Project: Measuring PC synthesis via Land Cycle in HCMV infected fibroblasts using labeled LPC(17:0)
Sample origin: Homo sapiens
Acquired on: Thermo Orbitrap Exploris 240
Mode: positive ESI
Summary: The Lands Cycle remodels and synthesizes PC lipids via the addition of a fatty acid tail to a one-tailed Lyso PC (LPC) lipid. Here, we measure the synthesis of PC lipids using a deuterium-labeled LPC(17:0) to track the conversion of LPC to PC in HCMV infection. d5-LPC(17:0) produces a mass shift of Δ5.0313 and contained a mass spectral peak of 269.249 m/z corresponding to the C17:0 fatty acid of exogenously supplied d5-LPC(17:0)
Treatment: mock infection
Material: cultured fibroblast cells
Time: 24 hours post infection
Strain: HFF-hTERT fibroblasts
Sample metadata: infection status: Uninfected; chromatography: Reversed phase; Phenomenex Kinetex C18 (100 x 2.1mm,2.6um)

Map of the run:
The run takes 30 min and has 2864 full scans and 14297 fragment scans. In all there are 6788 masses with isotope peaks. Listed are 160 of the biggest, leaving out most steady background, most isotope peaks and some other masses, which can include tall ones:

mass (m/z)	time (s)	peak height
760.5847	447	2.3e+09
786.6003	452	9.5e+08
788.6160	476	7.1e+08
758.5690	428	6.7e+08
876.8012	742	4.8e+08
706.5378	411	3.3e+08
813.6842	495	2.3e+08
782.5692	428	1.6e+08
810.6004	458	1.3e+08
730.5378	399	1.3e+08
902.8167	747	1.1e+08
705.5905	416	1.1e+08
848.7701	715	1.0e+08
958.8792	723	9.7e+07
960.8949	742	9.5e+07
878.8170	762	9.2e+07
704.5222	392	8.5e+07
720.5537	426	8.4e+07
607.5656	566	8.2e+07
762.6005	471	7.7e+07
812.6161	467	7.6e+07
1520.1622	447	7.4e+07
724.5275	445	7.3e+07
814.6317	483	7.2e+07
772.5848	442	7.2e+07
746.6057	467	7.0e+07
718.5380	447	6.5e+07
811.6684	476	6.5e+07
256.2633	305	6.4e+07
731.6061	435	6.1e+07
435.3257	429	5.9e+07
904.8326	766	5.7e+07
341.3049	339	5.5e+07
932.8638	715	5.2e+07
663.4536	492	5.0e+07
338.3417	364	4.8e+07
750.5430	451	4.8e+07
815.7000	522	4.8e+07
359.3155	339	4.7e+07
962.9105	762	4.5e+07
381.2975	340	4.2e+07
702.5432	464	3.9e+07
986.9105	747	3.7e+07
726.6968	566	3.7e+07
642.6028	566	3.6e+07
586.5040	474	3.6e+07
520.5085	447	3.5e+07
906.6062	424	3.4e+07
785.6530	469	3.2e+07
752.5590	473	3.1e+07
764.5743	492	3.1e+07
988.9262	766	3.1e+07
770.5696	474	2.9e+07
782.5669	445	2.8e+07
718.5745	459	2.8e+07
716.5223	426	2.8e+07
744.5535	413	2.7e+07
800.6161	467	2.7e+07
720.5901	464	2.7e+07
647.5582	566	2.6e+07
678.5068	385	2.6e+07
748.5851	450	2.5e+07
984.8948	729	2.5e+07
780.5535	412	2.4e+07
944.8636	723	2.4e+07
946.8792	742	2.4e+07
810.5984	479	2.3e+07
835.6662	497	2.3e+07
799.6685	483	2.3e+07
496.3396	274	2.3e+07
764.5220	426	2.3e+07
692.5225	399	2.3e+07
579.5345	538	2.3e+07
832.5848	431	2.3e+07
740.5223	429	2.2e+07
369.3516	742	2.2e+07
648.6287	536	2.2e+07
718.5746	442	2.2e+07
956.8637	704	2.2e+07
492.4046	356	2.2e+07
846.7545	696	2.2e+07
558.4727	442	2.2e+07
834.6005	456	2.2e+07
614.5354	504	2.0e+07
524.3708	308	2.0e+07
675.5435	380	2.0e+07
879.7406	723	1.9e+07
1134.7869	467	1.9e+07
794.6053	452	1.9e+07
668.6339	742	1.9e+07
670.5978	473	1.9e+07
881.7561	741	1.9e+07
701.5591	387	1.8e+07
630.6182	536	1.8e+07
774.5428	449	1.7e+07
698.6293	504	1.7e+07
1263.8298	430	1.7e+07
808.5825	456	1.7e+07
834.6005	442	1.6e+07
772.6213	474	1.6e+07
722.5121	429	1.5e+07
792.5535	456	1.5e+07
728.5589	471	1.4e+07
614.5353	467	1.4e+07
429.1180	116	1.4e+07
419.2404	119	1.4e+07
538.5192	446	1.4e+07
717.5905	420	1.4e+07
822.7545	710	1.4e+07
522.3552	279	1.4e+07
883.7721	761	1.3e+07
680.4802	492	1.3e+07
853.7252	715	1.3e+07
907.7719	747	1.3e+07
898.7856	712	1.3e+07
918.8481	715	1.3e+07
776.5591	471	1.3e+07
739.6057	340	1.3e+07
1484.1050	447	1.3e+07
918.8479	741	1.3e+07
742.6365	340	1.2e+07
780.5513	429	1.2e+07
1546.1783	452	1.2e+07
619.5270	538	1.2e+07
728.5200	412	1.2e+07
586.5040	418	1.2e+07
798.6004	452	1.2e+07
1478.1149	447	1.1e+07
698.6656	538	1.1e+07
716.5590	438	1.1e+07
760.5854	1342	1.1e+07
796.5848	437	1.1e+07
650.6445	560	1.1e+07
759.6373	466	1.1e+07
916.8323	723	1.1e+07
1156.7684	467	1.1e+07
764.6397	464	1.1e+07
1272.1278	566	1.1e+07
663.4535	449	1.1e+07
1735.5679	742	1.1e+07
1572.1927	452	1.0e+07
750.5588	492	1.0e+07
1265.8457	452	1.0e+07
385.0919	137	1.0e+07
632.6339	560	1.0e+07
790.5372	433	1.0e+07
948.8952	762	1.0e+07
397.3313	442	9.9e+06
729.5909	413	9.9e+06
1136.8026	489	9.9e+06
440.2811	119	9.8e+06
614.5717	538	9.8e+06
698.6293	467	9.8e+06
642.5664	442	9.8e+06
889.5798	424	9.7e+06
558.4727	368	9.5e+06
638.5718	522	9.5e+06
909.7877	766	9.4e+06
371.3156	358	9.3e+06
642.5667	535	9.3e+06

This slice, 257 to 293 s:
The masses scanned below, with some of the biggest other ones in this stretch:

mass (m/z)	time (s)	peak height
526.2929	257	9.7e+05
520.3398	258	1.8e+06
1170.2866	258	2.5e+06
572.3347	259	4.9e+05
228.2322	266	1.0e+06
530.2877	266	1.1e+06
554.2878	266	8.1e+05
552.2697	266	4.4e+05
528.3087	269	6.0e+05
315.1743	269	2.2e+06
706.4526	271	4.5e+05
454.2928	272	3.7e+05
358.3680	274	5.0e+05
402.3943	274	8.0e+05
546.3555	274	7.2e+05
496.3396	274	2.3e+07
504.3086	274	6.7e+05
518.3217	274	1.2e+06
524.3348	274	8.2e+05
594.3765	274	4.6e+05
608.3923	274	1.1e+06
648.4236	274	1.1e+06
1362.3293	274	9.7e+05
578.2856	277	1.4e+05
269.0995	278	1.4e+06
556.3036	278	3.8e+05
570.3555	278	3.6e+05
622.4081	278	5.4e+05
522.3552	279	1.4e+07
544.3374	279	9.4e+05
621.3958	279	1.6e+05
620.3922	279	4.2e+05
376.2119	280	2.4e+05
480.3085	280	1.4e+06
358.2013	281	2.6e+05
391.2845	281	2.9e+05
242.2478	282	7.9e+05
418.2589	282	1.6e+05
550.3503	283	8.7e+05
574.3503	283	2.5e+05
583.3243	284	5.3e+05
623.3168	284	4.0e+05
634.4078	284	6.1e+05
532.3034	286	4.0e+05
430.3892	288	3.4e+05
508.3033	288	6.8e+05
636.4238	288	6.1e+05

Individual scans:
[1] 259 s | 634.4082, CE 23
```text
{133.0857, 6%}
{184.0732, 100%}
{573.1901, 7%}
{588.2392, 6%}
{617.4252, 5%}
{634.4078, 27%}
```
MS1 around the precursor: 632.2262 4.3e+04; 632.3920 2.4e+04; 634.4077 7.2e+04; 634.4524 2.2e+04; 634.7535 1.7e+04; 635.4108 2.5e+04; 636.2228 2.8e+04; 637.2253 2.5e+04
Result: Likely the lipid PS 26:0 (C32H62NO10P, [M+H-H2O]+). This scan alone may not settle the call. Confidence 0.77.
Peak formulas, by exact mass:
634.4078 precursor
184.0732 C5H15NO4P+

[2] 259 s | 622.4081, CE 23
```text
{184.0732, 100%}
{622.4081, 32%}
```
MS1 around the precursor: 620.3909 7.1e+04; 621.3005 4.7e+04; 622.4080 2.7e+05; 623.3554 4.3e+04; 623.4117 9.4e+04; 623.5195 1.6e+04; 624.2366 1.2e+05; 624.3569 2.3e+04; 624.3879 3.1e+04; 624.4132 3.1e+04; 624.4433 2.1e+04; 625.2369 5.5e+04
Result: Likely the lipid PC 23:1;O (C31H60NO9P, [M+H]+). Confidence 0.82.
Peak formulas, by exact mass:
622.4081 precursor
184.0732 C5H15NO4P+

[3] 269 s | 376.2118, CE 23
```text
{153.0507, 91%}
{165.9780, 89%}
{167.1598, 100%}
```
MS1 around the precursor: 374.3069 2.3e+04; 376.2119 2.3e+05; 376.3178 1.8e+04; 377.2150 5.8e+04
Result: Ion formula probably C21H30NO5+. This ion alone may not settle the call.

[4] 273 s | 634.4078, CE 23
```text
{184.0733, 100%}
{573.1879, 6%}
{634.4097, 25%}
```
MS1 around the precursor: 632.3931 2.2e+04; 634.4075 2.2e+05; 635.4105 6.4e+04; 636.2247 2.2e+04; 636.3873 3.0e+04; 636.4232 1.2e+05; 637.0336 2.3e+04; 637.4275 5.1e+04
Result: A weak lead: PC 24:2;O, C32H60NO9P, [M+H]+. Confidence 0.85.
Peak formulas, by exact mass:
634.4097 precursor
184.0733 C5H15NO4P+

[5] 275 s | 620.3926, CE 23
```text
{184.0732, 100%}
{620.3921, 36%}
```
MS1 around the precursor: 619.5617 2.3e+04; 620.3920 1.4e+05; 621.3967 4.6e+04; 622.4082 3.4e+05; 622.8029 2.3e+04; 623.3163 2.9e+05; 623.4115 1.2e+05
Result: Ion formula probably C31H59NO9P+.
Peak formulas, by exact mass:
620.3921 precursor
184.0732 C5H15NO4P+

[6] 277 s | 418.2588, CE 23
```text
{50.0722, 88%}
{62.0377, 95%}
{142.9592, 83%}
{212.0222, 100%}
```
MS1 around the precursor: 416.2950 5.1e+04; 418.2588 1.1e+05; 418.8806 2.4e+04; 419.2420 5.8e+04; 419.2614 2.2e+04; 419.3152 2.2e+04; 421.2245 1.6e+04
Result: Ion formula probably C24H36NO5+. This scan alone may not settle the call. Much of the strong signal is not assigned to this ion.

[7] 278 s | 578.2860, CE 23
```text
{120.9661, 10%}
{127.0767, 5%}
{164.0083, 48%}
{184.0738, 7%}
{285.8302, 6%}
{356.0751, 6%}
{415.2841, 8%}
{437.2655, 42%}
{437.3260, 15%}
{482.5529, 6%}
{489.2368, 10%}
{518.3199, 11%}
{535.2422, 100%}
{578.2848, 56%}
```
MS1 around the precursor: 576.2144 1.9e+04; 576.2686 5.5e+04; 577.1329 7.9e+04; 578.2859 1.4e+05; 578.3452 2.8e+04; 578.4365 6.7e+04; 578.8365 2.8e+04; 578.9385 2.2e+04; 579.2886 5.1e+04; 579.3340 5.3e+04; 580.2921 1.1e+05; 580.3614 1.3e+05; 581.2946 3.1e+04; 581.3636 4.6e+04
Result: Composition C28H46NNaO8P+; not identified further. Confidence 0.98. Class: Glycerophospholipids.
Peak formulas, by exact mass:
578.2848 precursor
535.2422 C26H41NaO8P+ (loss of C2H5N)
489.2368 C25H39NaO6P+ (loss of C3H7NO2)
437.3260 C26H45O5+
437.2655 C26H38NaO4+
415.2841 C26H39O4+
164.0083 C2H8NNaO4P+

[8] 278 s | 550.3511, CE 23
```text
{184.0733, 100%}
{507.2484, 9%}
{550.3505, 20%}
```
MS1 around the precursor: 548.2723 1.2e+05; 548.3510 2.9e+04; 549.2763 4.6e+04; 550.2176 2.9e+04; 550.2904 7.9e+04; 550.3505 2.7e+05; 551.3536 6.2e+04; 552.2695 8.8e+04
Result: Ion formula probably C27H53NO8P+. Confidence 0.87. Class: Glycerophospholipids.
Peak formulas, by exact mass:
550.3505 precursor
184.0733 C5H15NO4P+

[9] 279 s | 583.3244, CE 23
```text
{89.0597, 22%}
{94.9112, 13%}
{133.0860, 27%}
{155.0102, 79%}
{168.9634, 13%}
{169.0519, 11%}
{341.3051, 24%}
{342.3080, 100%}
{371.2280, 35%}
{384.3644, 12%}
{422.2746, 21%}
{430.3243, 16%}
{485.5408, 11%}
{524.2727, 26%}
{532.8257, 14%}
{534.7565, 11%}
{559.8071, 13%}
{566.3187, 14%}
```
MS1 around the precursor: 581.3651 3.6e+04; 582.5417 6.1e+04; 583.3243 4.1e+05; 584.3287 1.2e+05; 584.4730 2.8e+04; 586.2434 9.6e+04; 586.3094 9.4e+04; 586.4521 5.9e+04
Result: Ion formula probably C32H48NaO8+. This scan alone may not settle the call.

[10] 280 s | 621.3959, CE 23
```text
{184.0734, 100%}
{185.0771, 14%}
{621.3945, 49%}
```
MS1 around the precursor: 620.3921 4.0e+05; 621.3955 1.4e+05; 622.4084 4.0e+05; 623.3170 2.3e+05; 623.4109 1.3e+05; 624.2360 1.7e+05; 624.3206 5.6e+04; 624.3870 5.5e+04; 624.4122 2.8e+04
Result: Ion formula probably C31H59NO9P+. Confidence 0.88. Class: Glycerophospholipids. What was isolated is the M+1 isotope of that ion.

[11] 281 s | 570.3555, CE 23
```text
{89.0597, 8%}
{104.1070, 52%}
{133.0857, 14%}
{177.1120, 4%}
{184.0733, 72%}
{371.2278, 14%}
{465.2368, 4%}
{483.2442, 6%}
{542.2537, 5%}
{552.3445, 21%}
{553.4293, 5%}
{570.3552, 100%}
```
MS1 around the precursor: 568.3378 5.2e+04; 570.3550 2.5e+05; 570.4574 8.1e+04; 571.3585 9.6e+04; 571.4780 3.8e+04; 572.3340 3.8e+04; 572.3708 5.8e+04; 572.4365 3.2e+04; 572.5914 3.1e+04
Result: Lipid: LPC 22:5 (C30H52NO7P, [M+H]+). Double-bond position and branching are not determined.
Peak formulas, by exact mass:
570.3552 precursor
552.3445 C30H51NO6P+ (loss of H2O)
184.0733 C5H15NO4P+
104.1070 C5H14NO+

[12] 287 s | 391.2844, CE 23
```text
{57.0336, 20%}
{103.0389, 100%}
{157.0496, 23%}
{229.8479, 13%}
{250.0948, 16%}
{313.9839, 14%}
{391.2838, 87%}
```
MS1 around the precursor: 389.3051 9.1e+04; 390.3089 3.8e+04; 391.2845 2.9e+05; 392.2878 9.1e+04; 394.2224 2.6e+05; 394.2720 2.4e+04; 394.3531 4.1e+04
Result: Ion formula probably C24H39O4+. Confidence 0.66.
Peak formulas, by exact mass:
391.2838 precursor
157.0496 C7H9O4+
103.0389 C4H7O3+
57.0336 C3H5O+

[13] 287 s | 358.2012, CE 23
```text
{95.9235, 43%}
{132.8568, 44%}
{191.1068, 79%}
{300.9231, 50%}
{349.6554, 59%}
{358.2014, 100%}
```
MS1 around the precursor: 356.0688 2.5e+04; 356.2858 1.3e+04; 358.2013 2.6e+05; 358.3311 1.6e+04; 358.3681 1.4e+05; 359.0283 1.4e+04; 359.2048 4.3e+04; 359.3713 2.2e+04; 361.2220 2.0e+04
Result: Ion formula probably C21H28NO4+.

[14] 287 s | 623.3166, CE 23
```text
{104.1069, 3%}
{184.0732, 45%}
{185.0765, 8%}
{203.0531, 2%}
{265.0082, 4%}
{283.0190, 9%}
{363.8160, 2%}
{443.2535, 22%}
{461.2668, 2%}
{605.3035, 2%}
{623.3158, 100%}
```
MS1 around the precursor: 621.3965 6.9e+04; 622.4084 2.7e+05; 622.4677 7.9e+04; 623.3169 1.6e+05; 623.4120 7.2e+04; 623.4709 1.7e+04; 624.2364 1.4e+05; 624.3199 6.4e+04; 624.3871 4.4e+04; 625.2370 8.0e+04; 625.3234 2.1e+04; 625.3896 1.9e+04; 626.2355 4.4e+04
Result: Precursor loses C6H12O6 to 443.2535.

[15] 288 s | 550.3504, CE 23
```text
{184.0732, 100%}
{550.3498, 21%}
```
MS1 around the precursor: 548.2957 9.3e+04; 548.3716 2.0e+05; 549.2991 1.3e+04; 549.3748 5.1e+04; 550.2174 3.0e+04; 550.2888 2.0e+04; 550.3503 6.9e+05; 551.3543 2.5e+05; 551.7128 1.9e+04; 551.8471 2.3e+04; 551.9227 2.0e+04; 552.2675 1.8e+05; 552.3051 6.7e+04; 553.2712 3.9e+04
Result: Composition C27H53NO8P+; not identified further. Confidence 0.95. Class: Glycerophospholipids.
Ranked candidates:
CCCCCCCCC=CCCCCCCCC(=O)OCC(COP(=O)(O)OCC[N+](C)(C)C)OC=O as [M+H]+ (0.10)
CCCCCCCCC=CCCCCCCCC(=O)OC(COC=O)COP(=O)(O)OCC[N+](C)(C)C as [M]+ (0.07)
something else (0.83)
Peak formulas, by exact mass:
550.3498 precursor
184.0732 C5H15NO4P+

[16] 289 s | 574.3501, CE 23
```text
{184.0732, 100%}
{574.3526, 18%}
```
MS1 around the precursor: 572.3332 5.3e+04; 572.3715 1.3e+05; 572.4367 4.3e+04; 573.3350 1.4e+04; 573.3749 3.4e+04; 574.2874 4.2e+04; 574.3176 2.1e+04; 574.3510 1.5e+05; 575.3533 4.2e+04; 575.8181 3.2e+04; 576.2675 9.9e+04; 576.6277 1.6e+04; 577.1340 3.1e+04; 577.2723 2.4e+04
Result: Ion formula probably C29H53NO8P+.
Peak formulas, by exact mass:
574.3526 precursor
184.0732 C5H15NO4P+

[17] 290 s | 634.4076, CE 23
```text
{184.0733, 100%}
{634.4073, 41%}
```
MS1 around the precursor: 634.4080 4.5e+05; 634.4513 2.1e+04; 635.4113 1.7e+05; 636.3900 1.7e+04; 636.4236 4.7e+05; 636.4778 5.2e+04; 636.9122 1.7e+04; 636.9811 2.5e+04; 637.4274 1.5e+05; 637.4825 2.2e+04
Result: A weak lead: PS 26:0, C32H62NO10P, [M+H-H2O]+. Confidence 0.54.
Peak formulas, by exact mass:
634.4073 precursor
184.0733 C5H15NO4P+

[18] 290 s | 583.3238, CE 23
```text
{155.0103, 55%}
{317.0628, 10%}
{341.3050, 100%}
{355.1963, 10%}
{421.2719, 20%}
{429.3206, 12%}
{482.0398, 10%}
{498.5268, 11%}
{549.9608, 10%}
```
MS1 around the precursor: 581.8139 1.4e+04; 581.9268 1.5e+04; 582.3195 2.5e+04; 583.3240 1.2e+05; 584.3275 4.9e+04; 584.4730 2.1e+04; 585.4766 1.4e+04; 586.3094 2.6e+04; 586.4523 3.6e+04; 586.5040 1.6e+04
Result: Likely the lipid LPI 18:0 (C27H53O12P, [M+H-H2O]+). Confidence 0.75.
Peak formulas, by exact mass:
429.3206 C24H45O6+
421.2719 C21H42O6P+
341.3050 C21H41O3+
317.0628 C9H18O10P+
155.0103 C3H8O5P+

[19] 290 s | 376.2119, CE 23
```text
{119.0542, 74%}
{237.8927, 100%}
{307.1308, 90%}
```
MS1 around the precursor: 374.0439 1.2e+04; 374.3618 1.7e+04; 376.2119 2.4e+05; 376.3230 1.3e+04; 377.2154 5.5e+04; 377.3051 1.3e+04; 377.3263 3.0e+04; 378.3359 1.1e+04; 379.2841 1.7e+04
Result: Ion formula probably C21H30NO5+. This scan alone may not settle the call.

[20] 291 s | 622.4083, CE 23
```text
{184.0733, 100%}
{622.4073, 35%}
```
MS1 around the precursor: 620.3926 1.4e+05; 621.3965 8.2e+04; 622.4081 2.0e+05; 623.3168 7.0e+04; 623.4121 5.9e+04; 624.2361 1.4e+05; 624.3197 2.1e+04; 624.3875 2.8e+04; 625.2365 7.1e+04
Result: Likely the lipid PC 23:1;O (C31H60NO9P, [M+H]+). Confidence 0.82.
Peak formulas, by exact mass:
622.4073 precursor
184.0733 C5H15NO4P+

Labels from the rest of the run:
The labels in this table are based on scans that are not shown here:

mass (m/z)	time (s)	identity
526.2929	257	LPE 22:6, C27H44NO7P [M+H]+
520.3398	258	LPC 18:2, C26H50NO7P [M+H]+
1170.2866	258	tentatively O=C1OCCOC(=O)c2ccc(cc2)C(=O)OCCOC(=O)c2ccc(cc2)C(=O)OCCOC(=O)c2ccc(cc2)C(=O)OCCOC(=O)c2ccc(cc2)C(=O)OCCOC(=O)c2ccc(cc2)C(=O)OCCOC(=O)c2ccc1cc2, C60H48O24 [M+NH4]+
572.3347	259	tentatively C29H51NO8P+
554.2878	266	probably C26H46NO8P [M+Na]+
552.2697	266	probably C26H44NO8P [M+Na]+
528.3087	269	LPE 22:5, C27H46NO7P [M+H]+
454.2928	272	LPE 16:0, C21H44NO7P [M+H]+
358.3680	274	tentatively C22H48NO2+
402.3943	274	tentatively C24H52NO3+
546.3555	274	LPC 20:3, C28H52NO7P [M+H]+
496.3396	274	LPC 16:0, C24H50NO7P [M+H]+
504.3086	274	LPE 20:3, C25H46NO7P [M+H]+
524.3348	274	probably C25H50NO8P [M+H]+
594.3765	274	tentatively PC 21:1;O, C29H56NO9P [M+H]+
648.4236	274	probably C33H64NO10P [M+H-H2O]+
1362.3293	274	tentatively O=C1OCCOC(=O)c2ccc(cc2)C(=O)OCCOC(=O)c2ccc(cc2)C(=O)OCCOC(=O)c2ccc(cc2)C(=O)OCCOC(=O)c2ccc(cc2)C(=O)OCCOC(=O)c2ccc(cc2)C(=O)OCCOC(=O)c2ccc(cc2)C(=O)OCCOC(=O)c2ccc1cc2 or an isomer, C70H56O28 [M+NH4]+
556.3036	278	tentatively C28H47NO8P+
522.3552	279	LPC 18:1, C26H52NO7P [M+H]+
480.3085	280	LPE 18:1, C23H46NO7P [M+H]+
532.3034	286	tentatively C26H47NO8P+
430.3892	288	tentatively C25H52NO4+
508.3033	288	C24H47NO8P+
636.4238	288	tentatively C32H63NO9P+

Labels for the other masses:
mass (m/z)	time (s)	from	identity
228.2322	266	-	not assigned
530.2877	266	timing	probably [M+H]+ of the molecule that gives 552.2697 (C26H44NO8P)
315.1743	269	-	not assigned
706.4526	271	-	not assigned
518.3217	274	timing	probably [M+Na]+ of the molecule that gives 496.3396 (LPC 16:0)
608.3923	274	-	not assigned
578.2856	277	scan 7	C28H46NNaO8P+
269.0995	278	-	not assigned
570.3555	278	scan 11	LPC 22:5, C30H52NO7P [M+H]+
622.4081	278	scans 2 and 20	likely PC 23:1;O, C31H60NO9P [M+H]+
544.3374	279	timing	probably [M+Na]+ of the molecule that gives 522.3552 (LPC 18:1)
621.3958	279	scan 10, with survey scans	probably an isotope peak of 620.3922
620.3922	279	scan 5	tentatively C31H59NO9P+
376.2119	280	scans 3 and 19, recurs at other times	tentatively C21H30NO5+ (perhaps background, or a peak's tail)
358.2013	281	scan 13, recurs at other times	tentatively C21H28NO4+ (perhaps background, or a peak's tail)
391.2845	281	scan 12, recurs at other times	tentatively C24H39O4+ (perhaps background, or a peak's tail)
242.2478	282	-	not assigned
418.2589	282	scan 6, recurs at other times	tentatively C24H36NO5+ (the spectrum may be mixed) (perhaps background, or a peak's tail)
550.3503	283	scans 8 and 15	tentatively C27H53NO8P+
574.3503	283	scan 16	tentatively C29H53NO8P+
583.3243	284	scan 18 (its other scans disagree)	likely LPI 18:0, C27H53O12P [M+H-H2O]+
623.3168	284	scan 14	not assigned
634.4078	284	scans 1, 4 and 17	likely PS 26:0, C32H62NO10P [M+H-H2O]+

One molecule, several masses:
- At 266 s, 2 masses probably come from one molecule, C26H44NO8P: 552.2697 [M+Na]+ and 530.2877 [M+H]+.
- At 274 s, 2 masses probably come from one molecule, LPC 16:0 (C24H50NO7P): 496.3396 [M+H]+ and 518.3217 [M+Na]+.
- At 279 s, 2 masses probably come from one molecule, LPC 18:1 (C26H52NO7P): 522.3552 [M+H]+ and 544.3374 [M+Na]+.